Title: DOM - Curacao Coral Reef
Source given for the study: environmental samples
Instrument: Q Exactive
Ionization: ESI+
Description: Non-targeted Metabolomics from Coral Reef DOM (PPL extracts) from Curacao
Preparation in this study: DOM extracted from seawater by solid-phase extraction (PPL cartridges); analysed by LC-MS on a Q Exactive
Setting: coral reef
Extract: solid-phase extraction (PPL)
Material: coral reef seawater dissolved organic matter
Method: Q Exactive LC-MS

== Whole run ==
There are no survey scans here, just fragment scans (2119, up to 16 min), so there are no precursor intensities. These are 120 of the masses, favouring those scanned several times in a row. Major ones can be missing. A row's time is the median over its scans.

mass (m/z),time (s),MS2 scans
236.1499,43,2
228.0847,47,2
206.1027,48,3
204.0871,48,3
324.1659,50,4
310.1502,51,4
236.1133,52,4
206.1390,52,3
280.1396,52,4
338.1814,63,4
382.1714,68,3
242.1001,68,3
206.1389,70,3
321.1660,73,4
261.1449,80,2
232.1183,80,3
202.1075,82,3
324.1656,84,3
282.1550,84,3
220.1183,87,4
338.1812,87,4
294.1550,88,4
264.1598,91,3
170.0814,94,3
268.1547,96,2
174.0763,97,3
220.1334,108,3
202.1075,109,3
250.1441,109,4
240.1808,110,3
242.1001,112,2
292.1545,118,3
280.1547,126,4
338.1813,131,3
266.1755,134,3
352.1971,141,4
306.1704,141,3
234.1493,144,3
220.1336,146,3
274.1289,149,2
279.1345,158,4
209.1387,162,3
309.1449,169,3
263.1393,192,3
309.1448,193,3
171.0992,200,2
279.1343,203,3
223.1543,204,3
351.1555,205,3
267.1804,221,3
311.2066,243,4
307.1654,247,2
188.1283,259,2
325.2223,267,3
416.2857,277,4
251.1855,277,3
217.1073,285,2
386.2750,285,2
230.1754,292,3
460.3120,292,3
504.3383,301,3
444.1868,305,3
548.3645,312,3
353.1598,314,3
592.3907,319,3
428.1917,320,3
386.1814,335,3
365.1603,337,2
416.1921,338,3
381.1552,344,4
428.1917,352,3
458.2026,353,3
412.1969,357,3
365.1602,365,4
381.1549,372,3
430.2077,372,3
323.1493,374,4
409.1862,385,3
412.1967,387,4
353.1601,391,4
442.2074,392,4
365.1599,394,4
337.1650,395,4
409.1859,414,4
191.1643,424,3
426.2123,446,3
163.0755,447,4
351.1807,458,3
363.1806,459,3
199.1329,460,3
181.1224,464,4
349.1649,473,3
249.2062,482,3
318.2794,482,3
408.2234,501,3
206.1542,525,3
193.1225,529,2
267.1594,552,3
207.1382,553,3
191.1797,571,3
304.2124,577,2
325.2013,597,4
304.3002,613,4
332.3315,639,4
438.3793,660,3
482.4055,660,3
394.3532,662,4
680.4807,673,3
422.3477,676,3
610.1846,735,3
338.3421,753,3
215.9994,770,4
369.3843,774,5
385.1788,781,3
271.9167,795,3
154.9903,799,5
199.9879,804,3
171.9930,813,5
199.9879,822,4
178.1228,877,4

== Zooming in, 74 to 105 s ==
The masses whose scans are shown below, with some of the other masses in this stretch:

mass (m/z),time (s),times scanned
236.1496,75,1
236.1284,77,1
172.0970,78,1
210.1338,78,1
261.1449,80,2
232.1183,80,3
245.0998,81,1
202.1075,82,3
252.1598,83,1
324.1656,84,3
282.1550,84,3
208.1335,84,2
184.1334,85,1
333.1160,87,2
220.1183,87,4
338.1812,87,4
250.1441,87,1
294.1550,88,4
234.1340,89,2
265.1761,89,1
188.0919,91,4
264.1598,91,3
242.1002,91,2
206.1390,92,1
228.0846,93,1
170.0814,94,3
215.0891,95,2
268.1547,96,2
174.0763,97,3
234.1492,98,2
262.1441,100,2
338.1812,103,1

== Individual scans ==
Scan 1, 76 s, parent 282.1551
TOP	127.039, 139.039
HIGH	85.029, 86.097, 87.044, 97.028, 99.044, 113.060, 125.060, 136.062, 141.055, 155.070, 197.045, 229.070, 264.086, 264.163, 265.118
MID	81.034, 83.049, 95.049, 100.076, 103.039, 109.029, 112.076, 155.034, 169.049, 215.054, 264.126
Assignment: Tentative composition C11H24NO7+. Another ion of the same compound would help confirm this. Confidence 0.89.
Peak assignments: 81.034: C5H5O+; 83.049: C5H7O+; 85.029: C4H5O2+; 86.097: C5H12N+ (loss of C6H12O7); 87.044: C4H7O2+ (loss of C7H17NO5); 95.049: C6H7O+; 97.028: C5H5O2+; 99.044: C5H7O2+; 100.076: C5H10NO+ (loss of C6H14O6); 103.039: C4H7O3+ (loss of C7H17NO4); 109.029: C6H5O2+; 112.076: C6H10NO+; 113.060: C6H9O2+; 125.060: C7H9O2+; 127.039: C6H7O3+; 139.039: C7H7O3+; 141.055: C7H9O3+; 155.034: C7H7O4+; 155.070: C8H11O3+; 169.049: C8H9O4+

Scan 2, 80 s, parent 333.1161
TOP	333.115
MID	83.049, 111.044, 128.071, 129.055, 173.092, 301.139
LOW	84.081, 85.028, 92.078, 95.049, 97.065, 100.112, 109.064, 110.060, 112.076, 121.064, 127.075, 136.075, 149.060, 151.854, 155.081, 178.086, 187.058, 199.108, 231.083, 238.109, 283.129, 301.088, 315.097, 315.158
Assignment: Small ions: 173.092 C7H13N2O3+, 155.081 C7H11N2O2+, 136.075 C8H10NO+, 129.055 C6H9O3+, 128.071 C6H10NO2+, 112.076 C6H10NO+, 111.044 C6H7O2+, 110.060 C6H8NO+, 100.112 C6H14N+, 95.049 C6H7O+, 85.028 C4H5O2+, 84.081 C5H10N+, 83.049 C5H7O+. No confident formula. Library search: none.

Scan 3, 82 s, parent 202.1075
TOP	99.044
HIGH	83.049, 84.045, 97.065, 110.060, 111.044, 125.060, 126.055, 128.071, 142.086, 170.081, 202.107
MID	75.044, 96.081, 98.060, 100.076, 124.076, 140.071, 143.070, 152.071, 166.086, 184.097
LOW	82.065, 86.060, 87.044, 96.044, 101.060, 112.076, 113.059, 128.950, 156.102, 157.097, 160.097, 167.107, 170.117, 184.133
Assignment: Ion formula C9H16NO4+; adduct and structure open. Possibly formed in the source. Confidence 1.00.
Peak assignments: 75.044: C3H7O2+ (loss of C6H9NO2); 82.065: C5H8N+ (loss of C4H8O4); 83.049: C5H7O+ (loss of C4H9NO3); 84.045: C4H6NO+ (loss of C5H10O3); 86.060: C4H8NO+ (loss of C5H8O3); 87.044: C4H7O2+ (loss of C5H9NO2); 96.081: C6H10N+ (loss of C3H6O4); 97.065: C6H9O+ (loss of C3H7NO3); 98.060: C5H8NO+ (loss of C4H8O3); 99.044: C5H7O2+ (loss of C4H9NO2); 100.076: C5H10NO+ (loss of C4H6O3); 101.060: C5H9O2+ (loss of C4H7NO2); 110.060: C6H8NO+ (loss of C3H8O3); 111.044: C6H7O2+ (loss of C3H9NO2); 112.076: C6H10NO+ (loss of C3H6O3); 124.076: C7H10NO+ (loss of C2H6O3); 125.060: C7H9O2+ (loss of C2H7NO2); 126.055: C6H8NO2+ (loss of C3H8O2); 128.071: C6H10NO2+ (loss of C3H6O2); 140.071: C7H10NO2+ (loss of C2H6O2); 142.086: C7H12NO2+ (loss of C2H4O2); 143.070: C7H11O3+ (loss of C2H5NO); 152.071: C8H10NO2+; 160.097: C7H14NO3+ (loss of C2H2O); 166.086: C9H12NO2+ (loss of 2 H2O); 170.081: C8H12NO3+ (loss of CH4O); 184.097: C9H14NO3+ (loss of H2O); 202.107: precursor

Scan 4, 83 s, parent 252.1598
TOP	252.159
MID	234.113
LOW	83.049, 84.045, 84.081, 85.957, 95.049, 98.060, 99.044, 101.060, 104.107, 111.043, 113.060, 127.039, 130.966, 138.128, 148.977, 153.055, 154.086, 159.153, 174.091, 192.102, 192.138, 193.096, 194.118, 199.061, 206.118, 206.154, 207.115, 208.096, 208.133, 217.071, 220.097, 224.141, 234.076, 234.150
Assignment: Tentative composition C14H22NO3+.

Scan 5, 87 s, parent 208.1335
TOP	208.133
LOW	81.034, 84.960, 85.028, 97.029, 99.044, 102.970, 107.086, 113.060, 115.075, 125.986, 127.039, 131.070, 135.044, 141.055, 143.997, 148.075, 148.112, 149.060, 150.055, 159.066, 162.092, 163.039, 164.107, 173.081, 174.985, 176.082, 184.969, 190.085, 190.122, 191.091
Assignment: Tentative composition C12H18NO2+. This scan alone may not settle the call.

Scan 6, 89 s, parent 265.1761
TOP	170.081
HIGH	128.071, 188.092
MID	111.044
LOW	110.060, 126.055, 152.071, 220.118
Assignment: Likely formula C11H21NO5 ([M+NH4]+, ion C11H25N2O5+). Confidence 0.84.
Peak assignments: 110.060: C6H8NO+; 111.044: C6H7O2+; 126.055: C6H8NO2+; 128.071: C6H10NO2+; 170.081: C8H12NO3+; 188.092: C8H14NO4+; 220.118: C9H18NO5+ (loss of C2H7N)

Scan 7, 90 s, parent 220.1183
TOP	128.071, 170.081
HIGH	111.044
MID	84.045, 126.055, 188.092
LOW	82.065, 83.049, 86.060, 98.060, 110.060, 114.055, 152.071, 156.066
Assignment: Ion formula C9H18NO5+; adduct and structure open. Confidence 1.00. Likely class: Organooxygen compounds.
Peak assignments: 82.065: C5H8N+ (loss of C4H10O5); 83.049: C5H7O+ (loss of C4H11NO4); 84.045: C4H6NO+ (loss of C5H12O4); 86.060: C4H8NO+ (loss of C5H10O4); 98.060: C5H8NO+ (loss of C4H10O4); 110.060: C6H8NO+; 111.044: C6H7O2+; 114.055: C5H8NO2+ (loss of C4H10O3); 126.055: C6H8NO2+; 128.071: C6H10NO2+ (loss of C3H8O3); 152.071: C8H10NO2+; 156.066: C7H10NO3+; 170.081: C8H12NO3+; 188.092: C8H14NO4+ (loss of CH4O)

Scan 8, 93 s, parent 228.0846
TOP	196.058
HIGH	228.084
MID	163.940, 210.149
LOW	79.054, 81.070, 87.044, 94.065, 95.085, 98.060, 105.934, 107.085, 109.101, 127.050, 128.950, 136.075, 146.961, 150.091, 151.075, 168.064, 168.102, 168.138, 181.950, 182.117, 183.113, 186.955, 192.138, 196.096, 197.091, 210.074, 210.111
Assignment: Likely formula C8H15NO5 ([M+Na]+, ion C8H15NNaO5+). Confidence 0.73.
Peak assignments: 94.065: C6H8N+; 95.085: C7H11+ (loss of CH4NNaO5); 168.064: C6H11NNaO3+ (loss of C2H4O2); 196.058: C7H11NNaO4+ (loss of CH4O); 210.074: C8H13NNaO4+ (loss of H2O); 228.084: precursor

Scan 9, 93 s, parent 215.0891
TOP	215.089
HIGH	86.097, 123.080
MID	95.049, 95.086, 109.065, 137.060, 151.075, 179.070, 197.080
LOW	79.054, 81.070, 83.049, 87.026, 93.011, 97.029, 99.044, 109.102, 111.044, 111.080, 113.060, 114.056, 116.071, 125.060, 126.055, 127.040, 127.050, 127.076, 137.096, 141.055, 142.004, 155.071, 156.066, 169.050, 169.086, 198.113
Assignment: Small ions: 169.050 C8H9O4+, 156.066 C7H10NO3+, 141.055 C7H9O3+. No confident formula. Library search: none.

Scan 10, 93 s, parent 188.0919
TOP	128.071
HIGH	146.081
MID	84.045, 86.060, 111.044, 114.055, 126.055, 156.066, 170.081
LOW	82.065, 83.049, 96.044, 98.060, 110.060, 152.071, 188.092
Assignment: Ion formula C8H14NO4+; adduct and structure open. Confidence 1.00. Likely class: Organooxygen compounds. Possibly formed in the source.
Peak assignments: 82.065: C5H8N+ (loss of C3H6O4); 83.049: C5H7O+ (loss of C3H7NO3); 84.045: C4H6NO+ (loss of C4H8O3); 86.060: C4H8NO+ (loss of C4H6O3); 96.044: C5H6NO+ (loss of C3H8O3); 110.060: C6H8NO+ (loss of C2H6O3); 111.044: C6H7O2+ (loss of C2H7NO2); 114.055: C5H8NO2+ (loss of C3H6O2); 126.055: C6H8NO2+ (loss of C2H6O2); 128.071: C6H10NO2+ (loss of C2H4O2); 146.081: C6H12NO3+ (loss of C2H2O); 156.066: C7H10NO3+ (loss of CH4O); 170.081: C8H12NO3+ (loss of H2O); 188.092: precursor

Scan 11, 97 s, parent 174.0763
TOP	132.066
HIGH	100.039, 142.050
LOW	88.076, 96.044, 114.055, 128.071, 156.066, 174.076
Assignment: Likely formula C7H11NO4 ([M+H]+, ion C7H12NO4+). Confidence 0.89.
Peak assignments: 96.044: C5H6NO+ (loss of C2H6O3); 100.039: C4H6NO2+ (loss of C3H6O2); 114.055: C5H8NO2+ (loss of C2H4O2); 128.071: C6H10NO2+ (loss of CH2O2); 132.066: C5H10NO3+ (loss of C2H2O); 142.050: C6H8NO3+ (loss of CH4O); 156.066: C7H10NO3+ (loss of H2O); 174.076: precursor

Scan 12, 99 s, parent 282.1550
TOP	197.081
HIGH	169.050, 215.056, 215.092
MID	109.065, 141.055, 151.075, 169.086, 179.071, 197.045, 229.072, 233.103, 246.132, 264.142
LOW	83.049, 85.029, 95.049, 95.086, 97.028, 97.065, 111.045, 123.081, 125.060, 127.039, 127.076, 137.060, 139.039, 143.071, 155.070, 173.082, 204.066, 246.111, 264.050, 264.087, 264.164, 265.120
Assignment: Tentative composition C11H24NO7+. Confidence 0.76.
Peak assignments: 83.049: C5H7O+; 85.029: C4H5O2+; 95.049: C6H7O+; 95.086: C7H11+; 97.028: C5H5O2+; 97.065: C6H9O+; 109.065: C7H9O+; 111.045: C6H7O2+; 123.081: C8H11O+; 125.060: C7H9O2+; 127.039: C6H7O3+; 127.076: C7H11O2+; 137.060: C8H9O2+; 139.039: C7H7O3+; 141.055: C7H9O3+; 143.071: C7H11O3+; 151.075: C9H11O2+; 155.070: C8H11O3+; 169.050: C8H9O4+; 169.086: C9H13O3+; 173.082: C8H13O4+; 179.071: C10H11O3+; 197.081: C10H13O4+; 215.092: C10H15O5+

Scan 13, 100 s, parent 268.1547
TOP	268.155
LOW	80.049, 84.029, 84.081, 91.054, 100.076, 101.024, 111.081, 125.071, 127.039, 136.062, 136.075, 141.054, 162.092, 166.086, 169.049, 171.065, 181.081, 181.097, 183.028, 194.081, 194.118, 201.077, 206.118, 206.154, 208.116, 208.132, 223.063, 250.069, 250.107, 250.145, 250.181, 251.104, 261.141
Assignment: Tentative composition C14H22NO4+.

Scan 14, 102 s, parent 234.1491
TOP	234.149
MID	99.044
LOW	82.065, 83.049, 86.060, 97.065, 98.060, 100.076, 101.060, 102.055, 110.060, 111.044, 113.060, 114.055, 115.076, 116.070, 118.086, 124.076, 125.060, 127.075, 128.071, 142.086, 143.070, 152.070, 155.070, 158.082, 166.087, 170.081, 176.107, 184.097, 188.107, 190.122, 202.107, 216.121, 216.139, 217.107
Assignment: Ion formula C14H20NO2+; adduct and structure open. This scan alone may not settle the call. Confidence 0.97.
Peak assignments: 82.065: C5H8N+ (loss of C9H12O2); 83.049: C5H7O+ (loss of C9H13NO); 86.060: C4H8NO+ (loss of C10H12O); 97.065: C6H9O+ (loss of C8H11NO); 98.060: C5H8NO+ (loss of C9H12O); 99.044: C5H7O2+ (loss of C9H13N); 100.076: C5H10NO+ (loss of C9H10O); 101.060: C5H9O2+ (loss of C9H11N); 102.055: C4H8NO2+ (loss of C10H12); 110.060: C6H8NO+ (loss of C8H12O); 111.044: C6H7O2+ (loss of C8H13N); 113.060: C6H9O2+ (loss of C8H11N); 114.055: C5H8NO2+ (loss of C9H12); 115.076: C6H11O2+ (loss of C8H9N); 116.070: C5H10NO2+ (loss of C9H10); 118.086: C5H12NO2+ (loss of C9H8); 124.076: C7H10NO+ (loss of C7H10O); 125.060: C7H9O2+ (loss of C7H11N); 127.075: C7H11O2+ (loss of C7H9N); 128.071: C6H10NO2+ (loss of C8H10); 142.086: C7H12NO2+ (loss of C7H8); 152.070: C8H10NO2+ (loss of C6H10); 176.107: C11H14NO+ (loss of C3H6O); 188.107: C12H14NO+ (loss of C2H6O); 190.122: C12H16NO+ (loss of C2H4O); 216.139: C14H18NO+ (loss of H2O); 234.149: precursor

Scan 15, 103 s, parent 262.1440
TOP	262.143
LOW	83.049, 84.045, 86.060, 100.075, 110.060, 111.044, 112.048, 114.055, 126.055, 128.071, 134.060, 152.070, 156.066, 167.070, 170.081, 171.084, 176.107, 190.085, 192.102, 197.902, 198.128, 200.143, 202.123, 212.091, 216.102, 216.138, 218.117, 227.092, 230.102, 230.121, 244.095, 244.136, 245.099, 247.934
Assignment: Ion formula C15H20NO3+; adduct and structure open. Confidence 0.96.
Peak assignments: 83.049: C5H7O+ (loss of C10H13NO2); 84.045: C4H6NO+ (loss of C11H14O2); 86.060: C4H8NO+ (loss of C11H12O2); 100.075: C5H10NO+ (loss of C10H10O2); 110.060: C6H8NO+ (loss of C9H12O2); 111.044: C6H7O2+ (loss of C9H13NO); 114.055: C5H8NO2+ (loss of C10H12O); 126.055: C6H8NO2+ (loss of C9H12O); 128.071: C6H10NO2+ (loss of C9H10O); 134.060: C8H8NO+ (loss of C7H12O2); 152.070: C8H10NO2+ (loss of C7H10O); 156.066: C7H10NO3+ (loss of C8H10); 167.070: C9H11O3+ (loss of C6H9N); 170.081: C8H12NO3+ (loss of C7H8); 176.107: C11H14NO+ (loss of C4H6O2); 192.102: C11H14NO2+ (loss of C4H6O); 198.128: C14H16N+ (loss of CH2O2 + H2O); 200.143: C14H18N+ (loss of CH2O3); 202.123: C13H16NO+ (loss of C2H4O2); 216.102: C13H14NO2+ (loss of C2H6O); 216.138: C14H18NO+ (loss of CH2O2); 218.117: C13H16NO2+ (loss of C2H4O); 262.143: precursor
Chance of each structure for C15H19NO3 [M+H]+: Ximoprofen, CC(C(=O)O)c1ccc(C2CCCC(=NO)C2)cc1, p=0.09; O=C1CCCc2c1c1c(c(=O)n2CCO)CCCC1, p=0.03; none of these, p=0.88

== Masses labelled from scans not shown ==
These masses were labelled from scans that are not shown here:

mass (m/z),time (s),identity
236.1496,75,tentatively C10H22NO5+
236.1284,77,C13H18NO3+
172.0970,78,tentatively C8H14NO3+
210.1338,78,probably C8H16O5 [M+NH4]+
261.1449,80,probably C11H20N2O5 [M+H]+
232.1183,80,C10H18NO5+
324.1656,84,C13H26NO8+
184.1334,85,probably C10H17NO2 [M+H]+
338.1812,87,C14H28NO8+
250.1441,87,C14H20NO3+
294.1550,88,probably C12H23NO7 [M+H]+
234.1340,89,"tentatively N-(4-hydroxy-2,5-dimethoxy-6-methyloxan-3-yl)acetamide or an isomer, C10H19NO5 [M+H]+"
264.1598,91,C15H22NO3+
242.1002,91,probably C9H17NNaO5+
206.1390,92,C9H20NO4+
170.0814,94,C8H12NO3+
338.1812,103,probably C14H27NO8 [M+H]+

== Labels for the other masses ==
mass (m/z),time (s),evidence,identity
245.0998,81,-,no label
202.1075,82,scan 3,C9H16NO4+
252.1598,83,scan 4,tentatively C14H22NO3+
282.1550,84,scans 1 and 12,tentatively C11H24NO7+
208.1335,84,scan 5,tentatively C12H18NO2+
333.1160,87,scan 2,no label
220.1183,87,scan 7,C9H18NO5+
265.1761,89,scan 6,probably C11H21NO5 [M+NH4]+
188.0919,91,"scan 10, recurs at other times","C8H14NO4+ (perhaps background, or a peak's tail)"
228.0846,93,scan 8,probably C8H15NO5 [M+Na]+
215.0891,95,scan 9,no label
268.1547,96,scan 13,tentatively C14H22NO4+
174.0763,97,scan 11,probably C7H11NO4 [M+H]+
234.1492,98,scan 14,probably C14H20NO2+
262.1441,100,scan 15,C15H20NO3+